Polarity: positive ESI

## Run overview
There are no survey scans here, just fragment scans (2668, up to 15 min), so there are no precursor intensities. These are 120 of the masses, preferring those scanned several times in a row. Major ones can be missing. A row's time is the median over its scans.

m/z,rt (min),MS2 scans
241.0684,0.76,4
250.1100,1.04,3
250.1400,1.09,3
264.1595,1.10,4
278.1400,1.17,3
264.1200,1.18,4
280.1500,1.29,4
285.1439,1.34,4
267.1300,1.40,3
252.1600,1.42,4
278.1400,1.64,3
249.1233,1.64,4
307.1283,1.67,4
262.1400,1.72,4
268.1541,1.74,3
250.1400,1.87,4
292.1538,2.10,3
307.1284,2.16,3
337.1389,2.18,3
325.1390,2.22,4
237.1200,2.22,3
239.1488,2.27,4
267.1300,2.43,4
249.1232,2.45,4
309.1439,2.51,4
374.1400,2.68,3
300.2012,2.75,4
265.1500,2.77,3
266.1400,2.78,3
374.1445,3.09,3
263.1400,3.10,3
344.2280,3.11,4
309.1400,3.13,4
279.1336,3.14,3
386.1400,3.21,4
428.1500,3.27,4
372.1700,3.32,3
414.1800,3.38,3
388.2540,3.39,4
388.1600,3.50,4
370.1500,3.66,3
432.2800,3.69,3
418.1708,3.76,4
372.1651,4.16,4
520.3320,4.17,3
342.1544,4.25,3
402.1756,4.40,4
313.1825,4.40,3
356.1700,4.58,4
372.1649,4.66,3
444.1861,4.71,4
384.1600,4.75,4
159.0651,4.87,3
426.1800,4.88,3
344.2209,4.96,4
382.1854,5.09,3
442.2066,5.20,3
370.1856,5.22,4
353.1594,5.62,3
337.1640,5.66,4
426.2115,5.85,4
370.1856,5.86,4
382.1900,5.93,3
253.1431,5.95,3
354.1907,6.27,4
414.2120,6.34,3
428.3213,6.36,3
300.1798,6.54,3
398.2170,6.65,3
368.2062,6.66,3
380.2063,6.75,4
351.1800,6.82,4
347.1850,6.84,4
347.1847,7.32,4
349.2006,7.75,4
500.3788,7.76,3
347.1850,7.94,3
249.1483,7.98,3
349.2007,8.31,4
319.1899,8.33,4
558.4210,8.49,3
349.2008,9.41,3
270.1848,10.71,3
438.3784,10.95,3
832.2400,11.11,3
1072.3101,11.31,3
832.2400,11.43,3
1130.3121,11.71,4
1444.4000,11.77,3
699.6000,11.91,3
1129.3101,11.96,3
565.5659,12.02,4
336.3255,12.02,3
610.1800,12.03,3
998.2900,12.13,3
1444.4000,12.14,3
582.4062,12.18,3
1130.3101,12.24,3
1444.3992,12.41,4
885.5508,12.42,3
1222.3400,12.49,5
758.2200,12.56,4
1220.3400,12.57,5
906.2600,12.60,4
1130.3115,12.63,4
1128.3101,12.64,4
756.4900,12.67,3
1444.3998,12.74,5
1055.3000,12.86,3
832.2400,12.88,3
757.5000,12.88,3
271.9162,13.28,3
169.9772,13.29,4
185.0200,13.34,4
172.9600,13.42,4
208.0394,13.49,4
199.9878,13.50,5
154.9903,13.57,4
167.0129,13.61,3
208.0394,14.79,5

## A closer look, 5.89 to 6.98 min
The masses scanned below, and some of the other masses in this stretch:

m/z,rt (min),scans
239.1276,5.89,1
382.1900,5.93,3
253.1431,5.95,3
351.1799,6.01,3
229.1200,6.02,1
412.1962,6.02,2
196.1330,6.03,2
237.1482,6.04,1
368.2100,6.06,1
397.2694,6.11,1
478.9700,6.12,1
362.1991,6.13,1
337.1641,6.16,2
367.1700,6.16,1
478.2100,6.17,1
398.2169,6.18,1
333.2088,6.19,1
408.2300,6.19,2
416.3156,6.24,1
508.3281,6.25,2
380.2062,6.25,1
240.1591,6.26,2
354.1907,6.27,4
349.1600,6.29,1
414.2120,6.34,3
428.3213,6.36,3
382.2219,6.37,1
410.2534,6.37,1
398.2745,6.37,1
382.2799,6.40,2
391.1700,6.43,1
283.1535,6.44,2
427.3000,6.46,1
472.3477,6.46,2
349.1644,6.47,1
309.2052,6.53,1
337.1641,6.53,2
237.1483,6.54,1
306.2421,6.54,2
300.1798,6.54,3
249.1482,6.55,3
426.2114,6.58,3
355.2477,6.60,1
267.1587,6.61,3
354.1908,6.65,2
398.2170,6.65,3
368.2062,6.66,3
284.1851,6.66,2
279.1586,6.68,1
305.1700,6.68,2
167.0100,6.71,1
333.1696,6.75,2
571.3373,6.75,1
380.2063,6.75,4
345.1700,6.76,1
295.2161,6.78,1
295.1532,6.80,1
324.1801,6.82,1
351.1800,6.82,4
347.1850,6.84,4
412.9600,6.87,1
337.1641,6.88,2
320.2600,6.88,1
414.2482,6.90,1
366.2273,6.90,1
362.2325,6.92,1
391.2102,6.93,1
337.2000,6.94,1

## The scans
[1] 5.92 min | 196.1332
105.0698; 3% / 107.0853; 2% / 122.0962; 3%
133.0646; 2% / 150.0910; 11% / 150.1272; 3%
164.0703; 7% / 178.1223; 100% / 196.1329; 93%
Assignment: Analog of Dimetofrine (CNCC(O)c1cc(OC)c(O)c(OC)c1); mass difference -31.9898, -O2. Ion C11H18NO2+, neutral C11H17NO2. Treat the relationship as a lead only.
Peak formulas, by exact mass: 105.0698 C8H9+ (C3H9NO2 lost) | 150.0910 C9H12NO+ (C2H6O lost) | 178.1223 C11H16NO+ (H2O lost) | 196.1329 precursor

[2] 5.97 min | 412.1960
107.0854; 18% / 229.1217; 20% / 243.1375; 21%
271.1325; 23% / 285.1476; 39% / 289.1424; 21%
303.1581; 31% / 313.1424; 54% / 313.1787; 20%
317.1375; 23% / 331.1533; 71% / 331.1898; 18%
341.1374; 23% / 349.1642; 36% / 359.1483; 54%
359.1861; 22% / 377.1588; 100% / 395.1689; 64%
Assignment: Ion C20H30NO8+, likely [M+NH4]+ of C20H26O8; structure open.
Peak formulas, by exact mass: 107.0854 C8H11+ | 229.1217 C15H17O2+ | 243.1375 C16H19O2+ | 271.1325 C17H19O3+ | 285.1476 C18H21O3+ | 289.1424 C17H21O4+ | 303.1581 C18H23O4+ | 313.1424 C19H21O4+ | 317.1375 C18H21O5+ | 331.1533 C19H23O5+ | 341.1374 C20H21O5+ | 349.1642 C19H25O6+ (CH5NO2 lost) | 359.1483 C20H23O6+ (2 H2O + NH3 lost) | 377.1588 C20H25O7+ (H2O + NH3 lost) | 395.1689 C20H27O8+ (NH3 lost)

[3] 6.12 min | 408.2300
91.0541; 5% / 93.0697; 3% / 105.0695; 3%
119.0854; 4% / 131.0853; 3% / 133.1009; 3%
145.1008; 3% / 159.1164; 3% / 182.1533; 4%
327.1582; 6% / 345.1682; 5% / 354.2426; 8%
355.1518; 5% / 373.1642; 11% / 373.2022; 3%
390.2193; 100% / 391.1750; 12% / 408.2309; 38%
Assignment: Precursor loses H2O to 390.2193. Small ions: 91.0541 C7H7+. Ranked ion formulas (unconfirmed): C23H35ClNO3+ 0.11. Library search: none.

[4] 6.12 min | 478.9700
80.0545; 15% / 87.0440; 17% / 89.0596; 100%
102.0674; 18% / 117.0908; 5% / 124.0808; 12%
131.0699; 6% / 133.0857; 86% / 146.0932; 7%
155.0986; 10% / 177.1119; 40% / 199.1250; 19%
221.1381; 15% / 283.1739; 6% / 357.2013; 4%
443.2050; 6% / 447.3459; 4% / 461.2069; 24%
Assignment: Small ions: 133.0857 C6H13O3+, 131.0699 C6H11O3+, 89.0596 C4H9O2+, 87.0440 C4H7O2+. Possible markers: 133.0857 (polyethylene glycol unit), 89.0596 (polyethylene glycol unit). No formula scored well. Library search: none.

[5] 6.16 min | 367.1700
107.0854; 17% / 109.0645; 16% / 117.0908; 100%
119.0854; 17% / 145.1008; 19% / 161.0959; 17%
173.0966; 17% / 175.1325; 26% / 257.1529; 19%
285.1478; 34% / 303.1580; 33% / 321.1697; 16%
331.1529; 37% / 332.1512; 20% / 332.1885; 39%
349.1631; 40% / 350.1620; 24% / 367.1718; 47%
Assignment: Small ions: 119.0854 C9H11+, 117.0908 C6H13O2+, 109.0645 C7H9O+, 107.0854 C8H11+. No formula scored well. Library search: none.

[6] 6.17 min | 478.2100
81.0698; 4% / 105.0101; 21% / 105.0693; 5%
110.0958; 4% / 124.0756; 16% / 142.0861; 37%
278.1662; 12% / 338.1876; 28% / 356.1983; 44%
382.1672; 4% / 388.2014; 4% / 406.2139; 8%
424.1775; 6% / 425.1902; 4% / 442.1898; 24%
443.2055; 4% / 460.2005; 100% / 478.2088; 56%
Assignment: Precursor loses 2 H2O to 442.1898. Small ions: 142.0861 C7H12NO2+, 124.0756 C7H10NO+. Ranked ion formulas (unconfirmed): C24H33ClN3O5+ 0.32. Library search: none.

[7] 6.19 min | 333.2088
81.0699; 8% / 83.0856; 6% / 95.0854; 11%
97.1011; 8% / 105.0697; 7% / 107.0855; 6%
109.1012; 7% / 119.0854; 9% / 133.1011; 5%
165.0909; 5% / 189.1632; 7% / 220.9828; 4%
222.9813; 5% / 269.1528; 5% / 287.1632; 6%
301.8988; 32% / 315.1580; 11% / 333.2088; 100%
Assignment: Small ions: 133.1011 C10H13+, 119.0854 C9H11+, 109.1012 C8H13+, 107.0855 C8H11+, 105.0697 C8H9+, 97.1011 C7H13+, 95.0854 C7H11+, 83.0856 C6H11+, 81.0699 C6H9+. No formula scored well. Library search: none.

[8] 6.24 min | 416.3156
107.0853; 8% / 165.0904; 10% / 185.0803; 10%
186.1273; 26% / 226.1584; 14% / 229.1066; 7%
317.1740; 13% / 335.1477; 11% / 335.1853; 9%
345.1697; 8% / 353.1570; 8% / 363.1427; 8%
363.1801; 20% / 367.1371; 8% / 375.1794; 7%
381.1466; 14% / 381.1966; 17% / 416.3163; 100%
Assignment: Best ion formula, uncertain: C26H42NO3+. A better scan would help confirm this.
Peak formulas, by exact mass: 107.0853 C8H11+ | 165.0904 C10H13O2+ | 186.1273 C13H16N+ | 226.1584 C16H20N+ | 416.3163 precursor

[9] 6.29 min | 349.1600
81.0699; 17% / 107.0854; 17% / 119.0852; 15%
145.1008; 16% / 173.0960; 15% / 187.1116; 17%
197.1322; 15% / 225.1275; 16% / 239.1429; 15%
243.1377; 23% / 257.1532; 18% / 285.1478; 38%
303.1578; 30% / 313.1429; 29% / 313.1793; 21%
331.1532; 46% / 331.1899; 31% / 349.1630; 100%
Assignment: Probably not a sample metabolite as such: calcium adduct ion, CaC14H31NO4S+.

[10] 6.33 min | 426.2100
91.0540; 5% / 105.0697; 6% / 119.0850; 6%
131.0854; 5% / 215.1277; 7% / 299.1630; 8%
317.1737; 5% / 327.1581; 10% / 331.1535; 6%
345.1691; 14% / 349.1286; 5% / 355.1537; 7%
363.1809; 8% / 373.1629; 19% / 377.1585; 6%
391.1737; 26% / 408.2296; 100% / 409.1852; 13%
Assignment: Ion C21H32NO8+, likely [M+NH4]+ of C21H28O8; structure open. Much of the strong signal is not assigned to this ion.

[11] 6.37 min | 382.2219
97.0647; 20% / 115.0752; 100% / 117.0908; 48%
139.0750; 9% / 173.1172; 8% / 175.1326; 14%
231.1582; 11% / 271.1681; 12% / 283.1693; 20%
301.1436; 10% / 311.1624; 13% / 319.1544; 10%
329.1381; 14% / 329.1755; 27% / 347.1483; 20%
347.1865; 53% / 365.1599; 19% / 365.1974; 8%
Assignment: Ion C20H32NO6+, likely [M+NH4]+ of C20H28O6; structure open. A better scan would help confirm this.
Peak formulas, by exact mass: 97.0647 C6H9O+ | 115.0752 C6H11O2+ | 117.0908 C6H13O2+ | 139.0750 C8H11O2+ | 173.1172 C9H17O3+ | 175.1326 C9H19O3+ | 231.1582 C12H23O4+ | 271.1681 C18H23O2+ | 283.1693 C19H23O2+ | 301.1436 C18H21O4+ | 319.1544 C18H23O5+

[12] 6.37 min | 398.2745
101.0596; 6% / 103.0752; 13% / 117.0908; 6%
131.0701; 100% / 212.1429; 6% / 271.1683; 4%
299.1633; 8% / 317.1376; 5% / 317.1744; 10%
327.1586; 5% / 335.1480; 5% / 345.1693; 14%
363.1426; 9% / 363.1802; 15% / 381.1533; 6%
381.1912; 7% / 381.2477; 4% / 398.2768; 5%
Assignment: Ion C18H40NO8+, likely [M+NH4]+ of C18H36O8; structure open. A better scan would help confirm this.
Ranked candidates for C18H36O8 [M+NH4]+: CC(O)COC(C)COC(C)COC(C)COC(C)COC(C)C(=O)O (in silico) (0.11) | CC(O)COC(C)COC(C)COC(C)C(=O)OC(C)COC(C)CO (0.03) | other (0.86)
Peak formulas, by exact mass: 101.0596 C5H9O2+ | 103.0752 C5H11O2+ | 117.0908 C6H13O2+ | 131.0701 C6H11O3+ | 212.1429 C15H18N+ | 381.2477 C18H37O8+ (NH3 lost) | 398.2768 precursor

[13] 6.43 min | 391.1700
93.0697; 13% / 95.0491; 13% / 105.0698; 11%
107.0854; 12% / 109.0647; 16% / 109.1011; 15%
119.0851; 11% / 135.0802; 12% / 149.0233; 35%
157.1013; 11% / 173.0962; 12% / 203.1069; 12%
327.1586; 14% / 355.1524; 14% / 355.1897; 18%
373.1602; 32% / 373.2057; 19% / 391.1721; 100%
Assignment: Precursor loses H2O to 373.1602. Small ions: 157.1013 C12H13+, 135.0802 C9H11O+, 119.0851 C9H11+, 109.1011 C8H13+, 109.0647 C7H9O+, 107.0854 C8H11+, 105.0698 C8H9+, 95.0491 C6H7O+, 93.0697 C7H9+. No formula scored well. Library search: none.

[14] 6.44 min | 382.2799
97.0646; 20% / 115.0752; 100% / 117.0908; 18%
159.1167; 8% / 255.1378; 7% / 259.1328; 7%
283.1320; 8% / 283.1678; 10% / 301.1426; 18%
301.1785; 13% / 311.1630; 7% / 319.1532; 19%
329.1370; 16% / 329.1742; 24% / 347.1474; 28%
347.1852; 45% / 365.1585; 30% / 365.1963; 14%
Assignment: Ion C18H40NO7+, likely [M+NH4]+ of C18H36O7; structure open. Much of the strong signal is not assigned to this ion.

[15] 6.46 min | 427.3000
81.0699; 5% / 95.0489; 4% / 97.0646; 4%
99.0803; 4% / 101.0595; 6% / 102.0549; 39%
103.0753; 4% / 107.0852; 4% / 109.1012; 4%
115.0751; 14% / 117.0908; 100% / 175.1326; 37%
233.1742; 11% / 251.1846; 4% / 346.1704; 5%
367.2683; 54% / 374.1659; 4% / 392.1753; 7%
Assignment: Small ions: 117.0908 C6H13O2+, 115.0751 C6H11O2+, 102.0549 C4H8NO2+, 101.0595 C5H9O2+. No formula scored well. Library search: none.

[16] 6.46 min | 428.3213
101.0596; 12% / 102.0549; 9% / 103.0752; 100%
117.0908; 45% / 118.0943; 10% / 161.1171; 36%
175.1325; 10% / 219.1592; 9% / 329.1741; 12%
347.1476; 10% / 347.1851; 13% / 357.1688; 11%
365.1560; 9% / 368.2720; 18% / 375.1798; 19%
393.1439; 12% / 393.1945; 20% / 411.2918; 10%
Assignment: Ion C20H46NO8+, likely [M+NH4]+ of C20H42O8; structure open. A better scan would help confirm this.
Peak formulas, by exact mass: 101.0596 C5H9O2+ | 103.0752 C5H11O2+ | 117.0908 C6H13O2+ | 161.1171 C8H17O3+ | 175.1325 C9H19O3+ | 219.1592 C11H23O4+

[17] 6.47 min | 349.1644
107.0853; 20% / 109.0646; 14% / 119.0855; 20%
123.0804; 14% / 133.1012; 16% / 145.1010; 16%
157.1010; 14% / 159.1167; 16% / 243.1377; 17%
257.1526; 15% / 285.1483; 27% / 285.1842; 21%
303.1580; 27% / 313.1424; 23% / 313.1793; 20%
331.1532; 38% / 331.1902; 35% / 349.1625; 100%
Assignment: Ion C19H25O6+, likely [M+H]+ of C19H24O6; structure open.
Peak formulas, by exact mass: 107.0853 C8H11+ | 109.0646 C7H9O+ | 119.0855 C9H11+ | 123.0804 C8H11O+ | 133.1012 C10H13+ | 157.1010 C12H13+ | 159.1167 C12H15+ | 243.1377 C16H19O2+ | 257.1526 C17H21O2+ (C2H4O4 lost) | 285.1483 C18H21O3+ (CH2O2 + H2O lost) | 303.1580 C18H23O4+ (CH2O2 lost) | 313.1424 C19H21O4+ (2 H2O lost) | 331.1532 C19H23O5+ (H2O lost) | 349.1625 precursor

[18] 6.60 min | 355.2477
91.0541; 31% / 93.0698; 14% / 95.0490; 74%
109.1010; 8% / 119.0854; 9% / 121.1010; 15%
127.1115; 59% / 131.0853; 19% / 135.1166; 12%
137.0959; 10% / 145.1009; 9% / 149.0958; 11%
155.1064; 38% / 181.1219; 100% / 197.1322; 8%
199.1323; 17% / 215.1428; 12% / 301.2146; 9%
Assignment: Best ion formula, uncertain: C20H35O5+.
Peak formulas, by exact mass: 91.0541 C7H7+ | 93.0698 C7H9+ | 95.0490 C6H7O+ | 109.1010 C8H13+ | 119.0854 C9H11+ | 121.1010 C9H13+ | 127.1115 C8H15O+ | 131.0853 C10H11+ | 135.1166 C10H15+ | 137.0959 C9H13O+ | 149.0958 C10H13O+ | 155.1064 C9H15O2+ | 181.1219 C11H17O2+ | 199.1323 C11H19O3+

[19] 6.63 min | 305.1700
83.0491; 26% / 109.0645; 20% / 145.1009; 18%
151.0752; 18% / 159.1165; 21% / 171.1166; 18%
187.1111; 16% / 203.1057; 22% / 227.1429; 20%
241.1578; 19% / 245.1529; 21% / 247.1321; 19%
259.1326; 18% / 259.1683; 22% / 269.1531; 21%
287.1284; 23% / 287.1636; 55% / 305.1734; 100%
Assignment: Small ions: 109.0645 C7H9O+, 83.0491 C5H7O+. No formula scored well. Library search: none.

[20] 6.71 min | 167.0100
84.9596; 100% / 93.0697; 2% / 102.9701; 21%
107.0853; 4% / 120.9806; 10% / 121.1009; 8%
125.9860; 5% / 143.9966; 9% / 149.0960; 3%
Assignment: Probably not a sample metabolite as such: calcium adduct ion, CaC3H8N2O2Na+.

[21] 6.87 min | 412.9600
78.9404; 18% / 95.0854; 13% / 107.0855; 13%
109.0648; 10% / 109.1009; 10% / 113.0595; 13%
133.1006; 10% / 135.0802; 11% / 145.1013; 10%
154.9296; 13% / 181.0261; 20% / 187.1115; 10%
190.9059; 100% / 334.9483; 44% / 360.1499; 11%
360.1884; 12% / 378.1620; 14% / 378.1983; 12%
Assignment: Small ions: 135.0802 C9H11O+, 133.1006 C10H13+, 113.0595 C6H9O2+, 109.1009 C8H13+, 109.0648 C7H9O+, 107.0855 C8H11+, 95.0854 C7H11+. No formula scored well. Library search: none.

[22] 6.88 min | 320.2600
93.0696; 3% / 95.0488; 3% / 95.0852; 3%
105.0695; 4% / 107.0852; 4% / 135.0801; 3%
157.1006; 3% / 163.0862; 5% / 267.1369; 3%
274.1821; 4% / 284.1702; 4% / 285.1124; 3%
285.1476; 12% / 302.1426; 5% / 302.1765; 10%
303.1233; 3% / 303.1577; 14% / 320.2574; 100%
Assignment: Best ion formula, uncertain: C20H34NO2+.

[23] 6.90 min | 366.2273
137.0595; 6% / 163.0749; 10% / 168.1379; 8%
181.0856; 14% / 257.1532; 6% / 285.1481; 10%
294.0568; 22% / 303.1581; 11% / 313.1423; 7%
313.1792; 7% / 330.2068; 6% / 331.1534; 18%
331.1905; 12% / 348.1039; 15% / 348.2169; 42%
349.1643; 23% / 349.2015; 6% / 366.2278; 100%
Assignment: Best ion formula, uncertain: C20H32NO5+.
Peak formulas, by exact mass: 137.0595 C8H9O2+ | 163.0749 C10H11O2+ | 168.1379 C10H18NO+ | 181.0856 C10H13O3+ | 257.1532 C17H21O2+ | 285.1481 C18H21O3+ | 303.1581 C18H23O4+ | 313.1792 C20H25O3+ (2 H2O + NH3 lost) | 330.2068 C20H28NO3+ (2 H2O lost) | 331.1905 C20H27O4+ (H2O + NH3 lost) | 348.2169 C20H30NO4+ (H2O lost) | 349.2015 C20H29O5+ (NH3 lost) | 366.2278 precursor

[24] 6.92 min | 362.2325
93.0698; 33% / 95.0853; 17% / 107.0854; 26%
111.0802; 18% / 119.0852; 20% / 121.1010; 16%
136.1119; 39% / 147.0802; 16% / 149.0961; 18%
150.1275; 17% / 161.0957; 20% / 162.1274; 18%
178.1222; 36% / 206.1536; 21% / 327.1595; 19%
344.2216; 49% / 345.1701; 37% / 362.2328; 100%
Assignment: Ion C21H32NO4+, likely [M+H]+ of C21H31NO4; structure open.
Peak formulas, by exact mass: 93.0698 C7H9+ | 95.0853 C7H11+ | 107.0854 C8H11+ | 111.0802 C7H11O+ | 119.0852 C9H11+ | 121.1010 C9H13+ | 136.1119 C9H14N+ | 147.0802 C10H11O+ | 149.0961 C10H13O+ | 150.1275 C10H16N+ | 161.0957 C11H13O+ | 162.1274 C11H16N+ | 178.1222 C11H16NO+ | 206.1536 C13H20NO+ | 344.2216 C21H30NO3+ (H2O lost) | 362.2328 precursor

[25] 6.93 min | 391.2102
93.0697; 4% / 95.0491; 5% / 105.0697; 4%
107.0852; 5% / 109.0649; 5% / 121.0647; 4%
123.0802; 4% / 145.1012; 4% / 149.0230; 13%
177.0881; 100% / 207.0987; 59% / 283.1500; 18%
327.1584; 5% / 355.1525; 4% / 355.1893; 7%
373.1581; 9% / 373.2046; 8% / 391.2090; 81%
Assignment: Best ion formula, uncertain: C22H31O6+. A better scan would help confirm this. Much of the strong signal is not assigned to this ion.

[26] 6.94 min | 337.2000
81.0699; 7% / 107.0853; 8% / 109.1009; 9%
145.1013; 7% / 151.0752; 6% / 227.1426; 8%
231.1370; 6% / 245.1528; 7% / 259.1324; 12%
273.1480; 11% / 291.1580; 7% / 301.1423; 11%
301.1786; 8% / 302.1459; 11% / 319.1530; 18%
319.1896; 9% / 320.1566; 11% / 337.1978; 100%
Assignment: Precursor loses H2O to 319.1896, 2 H2O to 301.1786, C2H6O to 291.1580. Small ions: 151.0752 C9H11O2+, 109.1009 C8H13+, 107.0853 C8H11+, 81.0699 C6H9+. No formula scored well. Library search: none.

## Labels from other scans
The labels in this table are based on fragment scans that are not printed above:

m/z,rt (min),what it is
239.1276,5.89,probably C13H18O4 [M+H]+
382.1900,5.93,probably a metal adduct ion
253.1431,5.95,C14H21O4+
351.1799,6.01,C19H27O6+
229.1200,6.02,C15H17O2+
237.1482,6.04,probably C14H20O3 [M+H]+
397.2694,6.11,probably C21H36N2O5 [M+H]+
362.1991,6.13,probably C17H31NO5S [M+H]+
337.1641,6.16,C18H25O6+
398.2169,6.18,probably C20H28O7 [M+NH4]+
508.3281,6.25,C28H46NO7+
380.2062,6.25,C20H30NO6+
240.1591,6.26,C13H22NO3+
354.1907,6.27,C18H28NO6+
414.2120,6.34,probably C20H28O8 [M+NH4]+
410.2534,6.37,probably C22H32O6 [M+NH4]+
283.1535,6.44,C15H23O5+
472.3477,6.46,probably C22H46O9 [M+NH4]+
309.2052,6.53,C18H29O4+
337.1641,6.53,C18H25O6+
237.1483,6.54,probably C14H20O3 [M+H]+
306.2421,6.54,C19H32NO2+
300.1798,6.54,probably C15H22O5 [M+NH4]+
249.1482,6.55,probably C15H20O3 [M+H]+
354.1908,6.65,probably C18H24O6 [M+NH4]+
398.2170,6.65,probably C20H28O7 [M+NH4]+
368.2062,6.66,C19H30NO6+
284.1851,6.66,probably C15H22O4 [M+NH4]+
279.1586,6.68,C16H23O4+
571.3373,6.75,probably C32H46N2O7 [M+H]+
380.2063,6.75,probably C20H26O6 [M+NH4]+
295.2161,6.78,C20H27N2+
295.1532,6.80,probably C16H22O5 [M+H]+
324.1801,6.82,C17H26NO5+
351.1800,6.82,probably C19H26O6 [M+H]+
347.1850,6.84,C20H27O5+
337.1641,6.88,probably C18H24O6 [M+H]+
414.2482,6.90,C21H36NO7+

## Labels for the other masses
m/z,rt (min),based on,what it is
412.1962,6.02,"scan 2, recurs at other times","probably C20H26O8 [M+NH4]+ (perhaps background, or a peak's tail)"
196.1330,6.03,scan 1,C11H18NO2+
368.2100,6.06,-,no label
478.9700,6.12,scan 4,no label
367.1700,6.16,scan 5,no label
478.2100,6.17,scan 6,no label
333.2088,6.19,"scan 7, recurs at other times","no label (perhaps background, or a peak's tail)"
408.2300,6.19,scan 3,no label
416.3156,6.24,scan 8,tentatively C26H42NO3+
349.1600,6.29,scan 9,probably a calcium adduct ion
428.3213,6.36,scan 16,probably C20H42O8 [M+NH4]+
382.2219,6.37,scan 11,probably C20H28O6 [M+NH4]+
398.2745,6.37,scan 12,probably C18H36O8 [M+NH4]+
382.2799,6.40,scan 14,probably C18H36O7 [M+NH4]+ (the spectrum may be mixed)
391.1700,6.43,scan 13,no label
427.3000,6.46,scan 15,no label
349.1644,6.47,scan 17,probably C19H24O6 [M+H]+
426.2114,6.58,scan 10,probably C21H28O8 [M+NH4]+ (the spectrum may be mixed)
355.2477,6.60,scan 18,tentatively C20H35O5+
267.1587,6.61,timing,probably [M+H]+ of the molecule that gives 284.1851 (C15H22O4)
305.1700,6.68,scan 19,no label
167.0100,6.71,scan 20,probably a calcium adduct ion
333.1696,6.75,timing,probably [M+H-H2O]+ of the molecule that gives 351.1800 (C19H26O6)
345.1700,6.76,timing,probably [M+H-H2O]+ of the molecule that gives 380.2063 (C20H26O6)
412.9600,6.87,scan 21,no label
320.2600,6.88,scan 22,tentatively C20H34NO2+
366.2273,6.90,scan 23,tentatively C20H32NO5+
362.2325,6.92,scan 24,probably C21H31NO4 [M+H]+
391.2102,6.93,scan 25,tentatively C22H31O6+ (the spectrum may be mixed)
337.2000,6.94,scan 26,no label

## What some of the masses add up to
- At 6.66 min, 2 masses probably come from one molecule, C15H22O4: 284.1851 [M+NH4]+ and 267.1587 [M+H]+.
- At 6.75 min, 2 masses probably come from one molecule, C20H26O6: 380.2063 [M+NH4]+ and 345.1700 [M+H-H2O]+.
- At 6.82 min, 2 masses probably come from one molecule, C19H26O6: 351.1800 [M+H]+ and 333.1696 [M+H-H2O]+.